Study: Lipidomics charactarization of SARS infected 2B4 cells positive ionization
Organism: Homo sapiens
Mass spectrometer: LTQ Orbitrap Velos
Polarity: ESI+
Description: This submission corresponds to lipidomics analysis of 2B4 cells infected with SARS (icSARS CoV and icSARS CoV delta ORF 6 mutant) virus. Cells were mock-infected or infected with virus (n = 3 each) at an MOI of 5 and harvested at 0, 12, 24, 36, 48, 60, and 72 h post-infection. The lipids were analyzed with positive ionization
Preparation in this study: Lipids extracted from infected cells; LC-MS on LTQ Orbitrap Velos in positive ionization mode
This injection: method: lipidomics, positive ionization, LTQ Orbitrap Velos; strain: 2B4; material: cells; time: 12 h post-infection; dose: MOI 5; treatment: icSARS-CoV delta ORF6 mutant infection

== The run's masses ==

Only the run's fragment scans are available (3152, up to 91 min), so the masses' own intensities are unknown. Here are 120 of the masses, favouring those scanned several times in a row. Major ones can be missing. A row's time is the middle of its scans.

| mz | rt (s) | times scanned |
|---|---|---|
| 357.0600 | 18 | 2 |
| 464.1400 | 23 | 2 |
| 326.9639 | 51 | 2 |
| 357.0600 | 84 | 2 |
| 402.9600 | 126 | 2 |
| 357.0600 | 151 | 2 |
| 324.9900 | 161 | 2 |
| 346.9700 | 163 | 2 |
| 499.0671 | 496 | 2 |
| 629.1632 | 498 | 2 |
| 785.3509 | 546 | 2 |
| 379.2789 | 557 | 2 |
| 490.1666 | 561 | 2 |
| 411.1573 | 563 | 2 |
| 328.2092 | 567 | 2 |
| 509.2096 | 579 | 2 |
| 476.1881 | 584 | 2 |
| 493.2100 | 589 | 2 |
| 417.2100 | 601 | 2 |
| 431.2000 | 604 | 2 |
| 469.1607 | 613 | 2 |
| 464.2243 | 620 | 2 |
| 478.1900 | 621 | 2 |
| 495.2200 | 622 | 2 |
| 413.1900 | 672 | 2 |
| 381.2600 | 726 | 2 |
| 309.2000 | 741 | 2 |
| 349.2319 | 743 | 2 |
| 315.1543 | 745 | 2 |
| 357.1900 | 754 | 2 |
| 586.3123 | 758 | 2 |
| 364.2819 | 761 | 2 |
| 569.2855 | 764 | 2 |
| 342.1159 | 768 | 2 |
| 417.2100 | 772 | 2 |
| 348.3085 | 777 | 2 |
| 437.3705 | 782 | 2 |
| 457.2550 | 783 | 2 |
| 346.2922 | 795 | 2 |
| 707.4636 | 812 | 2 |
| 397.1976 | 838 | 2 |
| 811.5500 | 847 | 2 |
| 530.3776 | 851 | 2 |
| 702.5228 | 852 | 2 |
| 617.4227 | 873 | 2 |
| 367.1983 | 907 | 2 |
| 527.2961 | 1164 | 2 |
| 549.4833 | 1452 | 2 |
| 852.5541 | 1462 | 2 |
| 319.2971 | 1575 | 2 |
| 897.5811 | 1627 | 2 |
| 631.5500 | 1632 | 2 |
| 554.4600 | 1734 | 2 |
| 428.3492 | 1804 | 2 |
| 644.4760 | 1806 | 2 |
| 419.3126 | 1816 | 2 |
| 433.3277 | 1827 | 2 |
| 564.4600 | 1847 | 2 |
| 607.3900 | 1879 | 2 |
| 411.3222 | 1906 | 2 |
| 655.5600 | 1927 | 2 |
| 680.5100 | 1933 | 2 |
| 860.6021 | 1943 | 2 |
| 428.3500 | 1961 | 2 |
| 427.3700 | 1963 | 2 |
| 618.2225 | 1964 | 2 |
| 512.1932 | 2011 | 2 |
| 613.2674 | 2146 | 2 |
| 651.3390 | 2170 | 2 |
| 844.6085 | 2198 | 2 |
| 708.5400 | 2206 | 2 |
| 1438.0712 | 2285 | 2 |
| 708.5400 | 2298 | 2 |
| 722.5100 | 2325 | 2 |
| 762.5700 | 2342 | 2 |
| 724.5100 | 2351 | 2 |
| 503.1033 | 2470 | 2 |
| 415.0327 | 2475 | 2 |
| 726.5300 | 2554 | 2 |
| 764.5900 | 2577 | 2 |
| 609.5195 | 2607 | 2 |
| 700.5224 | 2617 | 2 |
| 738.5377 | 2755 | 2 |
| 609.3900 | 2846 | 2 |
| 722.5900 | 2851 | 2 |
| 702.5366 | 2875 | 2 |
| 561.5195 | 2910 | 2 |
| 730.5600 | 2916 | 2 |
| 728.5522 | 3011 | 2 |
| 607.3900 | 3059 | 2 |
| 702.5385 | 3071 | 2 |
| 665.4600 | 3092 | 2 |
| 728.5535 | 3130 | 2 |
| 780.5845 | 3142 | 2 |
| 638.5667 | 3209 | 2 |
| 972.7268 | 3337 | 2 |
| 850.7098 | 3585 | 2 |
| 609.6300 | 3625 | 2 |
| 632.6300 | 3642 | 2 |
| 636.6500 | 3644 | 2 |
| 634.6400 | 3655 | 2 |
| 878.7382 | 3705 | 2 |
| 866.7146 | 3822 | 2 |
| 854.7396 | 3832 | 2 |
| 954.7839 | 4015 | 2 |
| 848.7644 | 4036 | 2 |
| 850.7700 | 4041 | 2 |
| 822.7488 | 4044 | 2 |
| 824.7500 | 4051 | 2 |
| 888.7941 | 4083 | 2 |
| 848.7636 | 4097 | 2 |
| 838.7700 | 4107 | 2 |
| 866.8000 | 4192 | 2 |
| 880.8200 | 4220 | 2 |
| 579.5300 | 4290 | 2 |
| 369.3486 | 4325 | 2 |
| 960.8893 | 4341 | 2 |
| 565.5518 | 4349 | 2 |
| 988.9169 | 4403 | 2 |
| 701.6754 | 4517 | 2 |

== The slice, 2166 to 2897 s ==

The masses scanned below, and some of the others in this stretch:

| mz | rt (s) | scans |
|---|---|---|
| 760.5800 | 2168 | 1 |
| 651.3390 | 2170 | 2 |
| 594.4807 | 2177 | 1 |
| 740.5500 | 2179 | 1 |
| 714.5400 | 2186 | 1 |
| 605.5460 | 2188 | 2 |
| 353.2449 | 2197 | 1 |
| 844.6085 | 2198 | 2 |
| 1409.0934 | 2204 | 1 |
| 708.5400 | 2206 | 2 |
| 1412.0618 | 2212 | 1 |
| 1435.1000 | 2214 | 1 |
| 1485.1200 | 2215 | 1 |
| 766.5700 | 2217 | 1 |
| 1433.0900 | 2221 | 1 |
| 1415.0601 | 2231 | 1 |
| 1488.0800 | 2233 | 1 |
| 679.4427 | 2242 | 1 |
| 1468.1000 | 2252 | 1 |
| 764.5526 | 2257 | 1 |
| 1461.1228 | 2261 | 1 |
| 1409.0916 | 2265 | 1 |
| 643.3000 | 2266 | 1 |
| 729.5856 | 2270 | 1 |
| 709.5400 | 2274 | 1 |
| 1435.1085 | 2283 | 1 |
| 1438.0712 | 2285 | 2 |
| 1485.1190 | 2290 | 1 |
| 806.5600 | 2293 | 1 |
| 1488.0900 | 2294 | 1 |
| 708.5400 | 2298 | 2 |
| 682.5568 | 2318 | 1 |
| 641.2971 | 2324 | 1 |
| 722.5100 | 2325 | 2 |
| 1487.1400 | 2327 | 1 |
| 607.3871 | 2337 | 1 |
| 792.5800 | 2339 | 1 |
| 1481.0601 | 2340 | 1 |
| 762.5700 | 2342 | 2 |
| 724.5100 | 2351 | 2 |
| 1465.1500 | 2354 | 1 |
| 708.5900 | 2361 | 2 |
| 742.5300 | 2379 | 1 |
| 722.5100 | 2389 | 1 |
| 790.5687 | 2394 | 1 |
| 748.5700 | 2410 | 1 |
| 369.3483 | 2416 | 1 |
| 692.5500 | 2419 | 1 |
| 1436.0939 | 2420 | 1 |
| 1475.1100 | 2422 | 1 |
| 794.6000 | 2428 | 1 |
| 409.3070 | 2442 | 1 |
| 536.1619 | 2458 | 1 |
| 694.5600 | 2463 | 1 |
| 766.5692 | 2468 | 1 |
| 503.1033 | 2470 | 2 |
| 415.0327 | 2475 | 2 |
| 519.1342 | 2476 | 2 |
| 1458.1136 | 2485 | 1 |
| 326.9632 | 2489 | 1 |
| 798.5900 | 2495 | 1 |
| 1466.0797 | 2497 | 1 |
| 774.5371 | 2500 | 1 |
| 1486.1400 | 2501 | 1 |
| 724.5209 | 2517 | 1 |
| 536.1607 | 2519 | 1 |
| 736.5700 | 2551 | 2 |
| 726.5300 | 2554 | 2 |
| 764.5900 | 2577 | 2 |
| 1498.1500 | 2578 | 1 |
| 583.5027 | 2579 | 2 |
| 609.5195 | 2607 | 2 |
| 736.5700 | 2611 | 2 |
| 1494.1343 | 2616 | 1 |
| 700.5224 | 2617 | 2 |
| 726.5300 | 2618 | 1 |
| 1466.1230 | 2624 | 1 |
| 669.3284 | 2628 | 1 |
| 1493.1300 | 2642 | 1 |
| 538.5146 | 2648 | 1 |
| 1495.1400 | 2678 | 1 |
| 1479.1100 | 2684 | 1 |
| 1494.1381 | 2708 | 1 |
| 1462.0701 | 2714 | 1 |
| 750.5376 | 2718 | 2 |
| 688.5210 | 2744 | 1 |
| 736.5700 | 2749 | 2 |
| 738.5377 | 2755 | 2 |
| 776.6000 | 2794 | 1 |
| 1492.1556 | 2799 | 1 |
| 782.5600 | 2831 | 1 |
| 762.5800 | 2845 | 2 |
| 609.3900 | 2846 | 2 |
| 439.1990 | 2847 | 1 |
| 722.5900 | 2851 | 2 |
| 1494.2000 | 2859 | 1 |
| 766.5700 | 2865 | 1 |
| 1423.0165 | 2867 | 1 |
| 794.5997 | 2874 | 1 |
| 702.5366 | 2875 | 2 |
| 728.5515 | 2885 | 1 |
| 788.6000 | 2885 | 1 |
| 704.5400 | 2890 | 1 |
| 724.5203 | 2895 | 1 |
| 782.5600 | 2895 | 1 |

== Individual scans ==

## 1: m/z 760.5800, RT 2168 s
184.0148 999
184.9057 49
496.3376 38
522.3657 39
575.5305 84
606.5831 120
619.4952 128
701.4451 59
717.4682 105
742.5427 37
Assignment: Tentatively the lipid PC 34:1 (C42H82NO8P, [M+H]+). This scan alone may not settle the call. Confidence 0.61.
Fragment ions: m/z 184.0148 C7H7NO3P+

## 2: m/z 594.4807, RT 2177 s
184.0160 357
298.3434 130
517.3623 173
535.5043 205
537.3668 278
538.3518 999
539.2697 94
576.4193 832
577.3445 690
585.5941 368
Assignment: Ion formula C32H69NO6P+; adduct and structure open. This scan alone may not settle the call. Some main peaks are unassigned, so the spectrum may be mixed.

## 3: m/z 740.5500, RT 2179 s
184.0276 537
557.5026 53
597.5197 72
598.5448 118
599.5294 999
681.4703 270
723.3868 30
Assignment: Probably PC O-34:4, C42H78NO7P, as [M+H]+. This scan alone may not settle the call. Confidence 0.75.
Fragment ions: m/z 184.0276 C8H9O3P+•; m/z 597.5197 C40H69O3+

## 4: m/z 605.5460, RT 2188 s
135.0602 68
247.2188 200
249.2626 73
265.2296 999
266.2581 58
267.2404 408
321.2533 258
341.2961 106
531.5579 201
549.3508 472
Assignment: Ion formula C39H73O4+; adduct and structure open. This scan alone may not settle the call.

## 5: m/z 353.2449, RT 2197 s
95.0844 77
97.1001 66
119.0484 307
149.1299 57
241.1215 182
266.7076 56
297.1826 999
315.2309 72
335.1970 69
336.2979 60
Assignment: Ion formula C24H33O2+; adduct and structure open. Confidence 0.99.
Fragment ions: m/z 95.0844 C7H11+; m/z 97.1001 C7H13+; m/z 119.0484 C8H7O+; m/z 241.1215 C16H17O2+; m/z 297.1826 C20H25O2+; m/z 315.2309 C21H31O2+

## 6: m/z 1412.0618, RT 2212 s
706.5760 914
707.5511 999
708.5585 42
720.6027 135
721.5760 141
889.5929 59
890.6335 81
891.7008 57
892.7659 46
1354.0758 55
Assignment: Ion formula probably C76H153N2O16P2+. Another ion of the same compound would help confirm this. Some main peaks are unassigned, so the spectrum may be mixed.

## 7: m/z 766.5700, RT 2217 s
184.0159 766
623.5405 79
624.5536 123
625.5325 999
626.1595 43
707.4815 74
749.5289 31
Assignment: Ion formula probably C44H81NO7P+. This scan alone may not settle the call. Confidence 0.69.

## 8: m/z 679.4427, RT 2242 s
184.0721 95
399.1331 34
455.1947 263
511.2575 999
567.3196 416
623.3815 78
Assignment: C42H64O5P+; most likely C42H63O5P as [M+H]+. No structure assigned. Confidence 0.81.
Fragment ions: m/z 455.1947 C26H32O5P+; m/z 511.2575 C30H40O5P+; m/z 567.3196 C34H48O5P+; m/z 623.3815 C38H56O5P+

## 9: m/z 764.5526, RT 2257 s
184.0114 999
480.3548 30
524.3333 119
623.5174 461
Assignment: Ion formula probably C44H79NO7P+. This scan alone may not settle the call. Confidence 0.70.

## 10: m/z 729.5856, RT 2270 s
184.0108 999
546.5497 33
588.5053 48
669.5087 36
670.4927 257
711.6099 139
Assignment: Ion formula probably C41H82N2O6P+.

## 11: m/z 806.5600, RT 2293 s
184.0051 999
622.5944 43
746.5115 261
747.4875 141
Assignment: Ion formula probably C46H81NO8P+. This scan alone may not settle the call. Confidence 0.62.
Fragment ions: m/z 747.4875 C43H72O8P+

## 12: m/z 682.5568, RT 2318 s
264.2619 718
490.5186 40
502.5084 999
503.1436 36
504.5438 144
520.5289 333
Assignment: Likely inorganic or metal-containing ion. Confidence 0.80.

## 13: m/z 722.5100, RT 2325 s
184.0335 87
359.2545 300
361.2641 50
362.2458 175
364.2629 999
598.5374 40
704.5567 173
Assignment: Ion formula probably C41H73NO7P+. This scan alone may not settle the call.

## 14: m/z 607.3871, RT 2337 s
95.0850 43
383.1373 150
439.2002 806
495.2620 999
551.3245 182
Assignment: C38H56O4P+; most likely C38H55O4P as [M+H]+. No structure assigned. Confidence 0.88.
Candidates for C38H55O4P [M+H]+, with the chance of each: CC(C)(C)c1ccc(OP(=O)(Oc2ccc(C(C)(C)C)cc2C(C)(C)C)Oc2ccc(C(C)(C)C)cc2C(C)(C)C)cc1 (in silico): 0.16; (2-tert-butylphenyl) bis(2,4-ditert-butylphenyl) phosphate, CC(C)(C)c1ccc(OP(=O)(Oc2ccccc2C(C)(C)C)Oc2ccc(C(C)(C)C)cc2C(C)(C)C)c(C(C)(C)C)c1: 0.04; other: 0.80
Fragment ions: m/z 95.0850 C7H11+; m/z 383.1373 C22H24O4P+; m/z 439.2002 C26H32O4P+; m/z 495.2620 C30H40O4P+; m/z 551.3245 C34H48O4P+

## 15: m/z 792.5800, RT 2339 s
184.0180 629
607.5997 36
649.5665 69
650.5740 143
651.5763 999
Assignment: Ion formula probably C46H83NO7P+. This scan alone may not settle the call.

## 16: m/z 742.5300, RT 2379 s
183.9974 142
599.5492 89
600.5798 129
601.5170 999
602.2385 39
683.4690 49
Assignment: Ion formula probably C39H78NNaO8P+. This scan alone may not settle the call. Confidence 0.72.
Fragment ions: m/z 183.9974 CH8NNaO6P+; m/z 599.5492 C37H76O3P+

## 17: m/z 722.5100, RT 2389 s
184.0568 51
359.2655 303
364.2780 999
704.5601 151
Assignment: Ion formula probably C41H73NO7P+. This scan alone may not settle the call.

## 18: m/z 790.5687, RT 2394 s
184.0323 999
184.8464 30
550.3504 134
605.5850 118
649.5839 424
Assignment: Ion formula probably C46H81NO7P+. This scan alone may not settle the call.

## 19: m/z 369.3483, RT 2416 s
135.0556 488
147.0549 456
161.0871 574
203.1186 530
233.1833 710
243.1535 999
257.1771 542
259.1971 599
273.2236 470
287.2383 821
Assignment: Ion formula probably C27H45+. This scan alone may not settle the call. Some main peaks are unassigned, so the spectrum may be mixed.

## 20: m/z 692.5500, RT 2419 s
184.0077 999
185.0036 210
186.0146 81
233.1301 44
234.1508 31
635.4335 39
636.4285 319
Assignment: Ion formula probably C38H79NO7P+. This scan alone may not settle the call.

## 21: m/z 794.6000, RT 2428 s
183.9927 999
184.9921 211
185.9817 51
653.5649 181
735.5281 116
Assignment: Ion formula probably C46H85NO7P+. Confidence 0.51.
Fragment ions: m/z 735.5281 C43H76O7P+

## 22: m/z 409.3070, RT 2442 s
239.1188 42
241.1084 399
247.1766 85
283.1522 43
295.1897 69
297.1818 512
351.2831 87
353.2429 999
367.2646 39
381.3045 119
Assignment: Ion formula probably C28H41O2+. This scan alone may not settle the call. Some main peaks are unassigned, so the spectrum may be mixed.

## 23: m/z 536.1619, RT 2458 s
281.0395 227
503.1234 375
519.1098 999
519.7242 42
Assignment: Likely siloxane background ion. This scan alone may not settle the call. Confidence 0.93.

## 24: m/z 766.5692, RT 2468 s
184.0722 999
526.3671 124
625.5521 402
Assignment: Ion formula probably C44H81NO7P+. Confidence 0.88.
Fragment ions: m/z 184.0722 C5H15NO4P+; m/z 625.5521 C42H73O3+

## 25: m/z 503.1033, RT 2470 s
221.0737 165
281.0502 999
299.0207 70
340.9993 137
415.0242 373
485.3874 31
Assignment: Likely siloxane background ion. This scan alone may not settle the call. Confidence 0.93.

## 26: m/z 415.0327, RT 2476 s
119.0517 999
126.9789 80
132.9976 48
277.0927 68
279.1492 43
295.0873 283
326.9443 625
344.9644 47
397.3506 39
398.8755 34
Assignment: Formula candidates: C16H16ClN2O7S+, score 0.15.

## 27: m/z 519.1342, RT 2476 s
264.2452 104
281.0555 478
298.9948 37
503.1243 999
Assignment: Likely siloxane background ion. This scan alone may not settle the call. Confidence 0.93.

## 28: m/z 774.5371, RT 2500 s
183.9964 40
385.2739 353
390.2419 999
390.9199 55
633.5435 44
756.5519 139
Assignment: Ion formula probably C45H77NO7P+. Confidence 0.82.
Fragment ions: m/z 385.2739 C28H35N+•; m/z 390.2419 C26H32NO2+

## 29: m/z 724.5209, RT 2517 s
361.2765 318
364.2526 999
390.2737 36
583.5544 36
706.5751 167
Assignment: Ion formula probably C41H75NO7P+. This scan alone may not settle the call.

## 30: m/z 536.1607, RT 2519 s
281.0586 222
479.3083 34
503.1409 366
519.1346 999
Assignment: Likely siloxane background ion. This scan alone may not settle the call. Confidence 0.93.

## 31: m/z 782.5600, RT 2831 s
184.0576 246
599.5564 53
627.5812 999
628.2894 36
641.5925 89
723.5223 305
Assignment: Ion formula probably C42H82NNaO8P+. Confidence 0.62.
Fragment ions: m/z 184.0576 C6H11NNaO4+; m/z 599.5564 C37H75O5+; m/z 627.5812 C39H80O3P+; m/z 641.5925 C40H82O3P+; m/z 723.5223 C40H77NaO7P+

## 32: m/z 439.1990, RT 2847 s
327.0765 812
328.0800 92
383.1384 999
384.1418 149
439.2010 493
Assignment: C26H32O4P+; most likely C26H31O4P as [M+H]+. No structure assigned. Confidence 0.78.
Fragment ions: m/z 327.0765 C18H16O4P+; m/z 383.1384 C22H24O4P+; m/z 439.2010 C26H32O4P+ precursor

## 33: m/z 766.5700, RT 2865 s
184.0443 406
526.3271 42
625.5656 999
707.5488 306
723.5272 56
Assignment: Ion formula probably C44H81NO7P+. This scan alone may not settle the call. Confidence 0.61.
Fragment ions: m/z 526.3271 C28H49NO6P+; m/z 625.5656 C39H78O3P+; m/z 723.5272 C42H76O7P+

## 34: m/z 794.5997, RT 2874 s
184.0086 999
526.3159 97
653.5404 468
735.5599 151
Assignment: Ion formula probably C46H85NO7P+.

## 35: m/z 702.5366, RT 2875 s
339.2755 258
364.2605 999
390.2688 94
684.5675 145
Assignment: Ion formula probably C39H77NO7P+. Confidence 0.80. Class: Glycerophospholipids.
Fragment ions: m/z 364.2605 C25H34NO+

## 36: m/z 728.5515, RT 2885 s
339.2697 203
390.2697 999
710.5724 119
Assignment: Ion formula C41H79NO7P+; adduct and structure open. This scan alone may not settle the call.

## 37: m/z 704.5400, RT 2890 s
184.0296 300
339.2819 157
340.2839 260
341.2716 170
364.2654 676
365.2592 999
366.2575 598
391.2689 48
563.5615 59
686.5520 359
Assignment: Ion formula probably C42H74NO7+. This scan alone may not settle the call. Confidence 0.74.
Fragment ions: m/z 340.2839 C20H38NO3+; m/z 364.2654 C18H38NO6+

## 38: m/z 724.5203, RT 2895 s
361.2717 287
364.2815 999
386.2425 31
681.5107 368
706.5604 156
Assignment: C41H75NO7P+; most likely C41H74NO7P as [M+H]+. No structure assigned. This scan alone may not settle the call. Confidence 0.80.
Fragment ions: m/z 361.2717 C23H37O3+; m/z 364.2815 C22H38NO3+

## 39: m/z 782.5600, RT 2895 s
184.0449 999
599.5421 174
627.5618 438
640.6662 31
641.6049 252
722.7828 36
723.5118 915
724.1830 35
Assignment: Ion formula probably C42H82NNaO8P+. Confidence 0.55.
Fragment ions: m/z 627.5618 C40H76NaO3+; m/z 641.6049 C40H81O5+

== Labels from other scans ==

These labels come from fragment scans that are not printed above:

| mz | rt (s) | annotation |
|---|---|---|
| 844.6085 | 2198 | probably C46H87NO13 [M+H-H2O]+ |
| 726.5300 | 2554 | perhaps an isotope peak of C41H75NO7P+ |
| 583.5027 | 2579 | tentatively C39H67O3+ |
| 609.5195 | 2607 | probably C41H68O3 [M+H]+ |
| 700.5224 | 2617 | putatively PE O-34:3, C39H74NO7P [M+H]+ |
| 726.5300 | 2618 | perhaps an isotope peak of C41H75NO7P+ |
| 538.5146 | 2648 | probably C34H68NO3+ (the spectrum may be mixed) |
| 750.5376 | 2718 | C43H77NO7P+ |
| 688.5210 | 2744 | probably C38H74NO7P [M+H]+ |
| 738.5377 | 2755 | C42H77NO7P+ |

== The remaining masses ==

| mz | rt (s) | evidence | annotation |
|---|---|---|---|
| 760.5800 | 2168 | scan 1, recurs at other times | tentatively PC 34:1, C42H82NO8P [M+H]+ (perhaps background, or a peak's tail) |
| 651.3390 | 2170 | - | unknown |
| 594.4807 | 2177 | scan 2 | probably C32H69NO6P+ (the spectrum may be mixed) |
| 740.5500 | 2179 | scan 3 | likely PC O-34:4, C42H78NO7P [M+H]+ |
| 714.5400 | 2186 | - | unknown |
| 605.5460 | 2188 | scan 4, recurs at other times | probably C39H73O4+ (perhaps background, or a peak's tail) |
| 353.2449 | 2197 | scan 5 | C24H33O2+ |
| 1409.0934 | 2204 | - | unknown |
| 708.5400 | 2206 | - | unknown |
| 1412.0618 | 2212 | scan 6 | tentatively C76H153N2O16P2+ (the spectrum may be mixed) |
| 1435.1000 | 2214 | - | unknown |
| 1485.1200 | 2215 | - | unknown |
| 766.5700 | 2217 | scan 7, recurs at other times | tentatively C44H81NO7P+ (perhaps background, or a peak's tail) |
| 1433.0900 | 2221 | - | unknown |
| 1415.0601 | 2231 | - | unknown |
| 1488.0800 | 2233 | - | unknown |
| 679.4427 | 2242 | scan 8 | probably C42H63O5P [M+H]+ |
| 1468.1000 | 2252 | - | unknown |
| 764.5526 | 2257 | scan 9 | tentatively C44H79NO7P+ |
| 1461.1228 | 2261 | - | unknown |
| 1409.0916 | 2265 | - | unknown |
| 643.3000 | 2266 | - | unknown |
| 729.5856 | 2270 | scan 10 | tentatively C41H82N2O6P+ |
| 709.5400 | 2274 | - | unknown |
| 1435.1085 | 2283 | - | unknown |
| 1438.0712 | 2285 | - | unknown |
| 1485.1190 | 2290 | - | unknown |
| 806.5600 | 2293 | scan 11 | tentatively C46H81NO8P+ |
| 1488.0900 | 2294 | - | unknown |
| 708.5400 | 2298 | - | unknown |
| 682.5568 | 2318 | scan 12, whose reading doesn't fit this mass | unknown |
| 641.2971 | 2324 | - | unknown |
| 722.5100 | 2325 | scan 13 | tentatively C41H73NO7P+ |
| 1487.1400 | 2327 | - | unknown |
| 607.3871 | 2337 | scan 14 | probably C38H55O4P [M+H]+ |
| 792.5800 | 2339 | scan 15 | tentatively C46H83NO7P+ |
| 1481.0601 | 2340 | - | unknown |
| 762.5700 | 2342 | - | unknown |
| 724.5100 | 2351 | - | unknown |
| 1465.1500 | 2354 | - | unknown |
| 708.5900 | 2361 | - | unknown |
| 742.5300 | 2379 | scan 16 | tentatively C39H78NNaO8P+ |
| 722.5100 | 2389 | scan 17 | tentatively C41H73NO7P+ |
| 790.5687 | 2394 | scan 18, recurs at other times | tentatively C46H81NO7P+ (perhaps background, or a peak's tail) |
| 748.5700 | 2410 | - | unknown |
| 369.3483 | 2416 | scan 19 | tentatively C27H45+ (the spectrum may be mixed) |
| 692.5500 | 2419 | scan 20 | tentatively C38H79NO7P+ |
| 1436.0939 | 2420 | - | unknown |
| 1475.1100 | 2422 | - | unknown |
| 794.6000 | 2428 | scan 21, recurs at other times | tentatively C46H85NO7P+ (perhaps background, or a peak's tail) |
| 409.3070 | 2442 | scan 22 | tentatively C28H41O2+ (the spectrum may be mixed) |
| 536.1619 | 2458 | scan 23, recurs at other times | probably a siloxane background ion (perhaps background, or a peak's tail) |
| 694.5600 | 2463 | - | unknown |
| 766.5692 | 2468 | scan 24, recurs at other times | tentatively C44H81NO7P+ (perhaps background, or a peak's tail) |
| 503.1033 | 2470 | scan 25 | probably a siloxane background ion |
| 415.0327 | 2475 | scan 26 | unknown |
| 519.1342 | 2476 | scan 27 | probably a siloxane background ion |
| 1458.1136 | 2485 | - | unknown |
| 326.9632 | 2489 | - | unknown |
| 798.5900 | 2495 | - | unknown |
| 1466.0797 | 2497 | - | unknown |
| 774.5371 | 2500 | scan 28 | tentatively C45H77NO7P+ |
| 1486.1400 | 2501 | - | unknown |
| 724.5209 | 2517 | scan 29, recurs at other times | tentatively C41H75NO7P+ (perhaps background, or a peak's tail) |
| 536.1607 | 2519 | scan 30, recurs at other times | probably a siloxane background ion (perhaps background, or a peak's tail) |
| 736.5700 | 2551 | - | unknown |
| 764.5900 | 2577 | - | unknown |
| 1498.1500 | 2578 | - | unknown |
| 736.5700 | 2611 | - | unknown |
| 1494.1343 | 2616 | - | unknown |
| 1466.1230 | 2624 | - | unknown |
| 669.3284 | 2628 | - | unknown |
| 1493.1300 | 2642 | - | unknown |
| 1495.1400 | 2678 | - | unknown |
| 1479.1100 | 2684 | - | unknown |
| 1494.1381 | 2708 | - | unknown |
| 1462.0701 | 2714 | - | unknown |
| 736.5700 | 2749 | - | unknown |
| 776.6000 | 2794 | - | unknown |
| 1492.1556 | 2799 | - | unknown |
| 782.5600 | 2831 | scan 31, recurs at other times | tentatively C42H82NNaO8P+ (perhaps background, or a peak's tail) |
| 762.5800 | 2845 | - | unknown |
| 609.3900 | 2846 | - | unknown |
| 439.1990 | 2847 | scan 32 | probably C26H31O4P [M+H]+ |
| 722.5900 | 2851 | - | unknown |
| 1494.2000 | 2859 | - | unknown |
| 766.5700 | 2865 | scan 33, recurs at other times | tentatively C44H81NO7P+ (perhaps background, or a peak's tail) |
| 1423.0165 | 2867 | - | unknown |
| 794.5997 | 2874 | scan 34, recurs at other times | tentatively C46H85NO7P+ (perhaps background, or a peak's tail) |
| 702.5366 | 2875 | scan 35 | tentatively C39H77NO7P+ |
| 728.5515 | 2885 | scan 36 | probably C41H79NO7P+ |
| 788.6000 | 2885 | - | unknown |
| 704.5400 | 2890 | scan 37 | tentatively C42H74NO7+ |
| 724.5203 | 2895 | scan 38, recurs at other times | probably C41H74NO7P [M+H]+ (perhaps background, or a peak's tail) |
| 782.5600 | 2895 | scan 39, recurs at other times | tentatively C42H82NNaO8P+ (perhaps background, or a peak's tail) |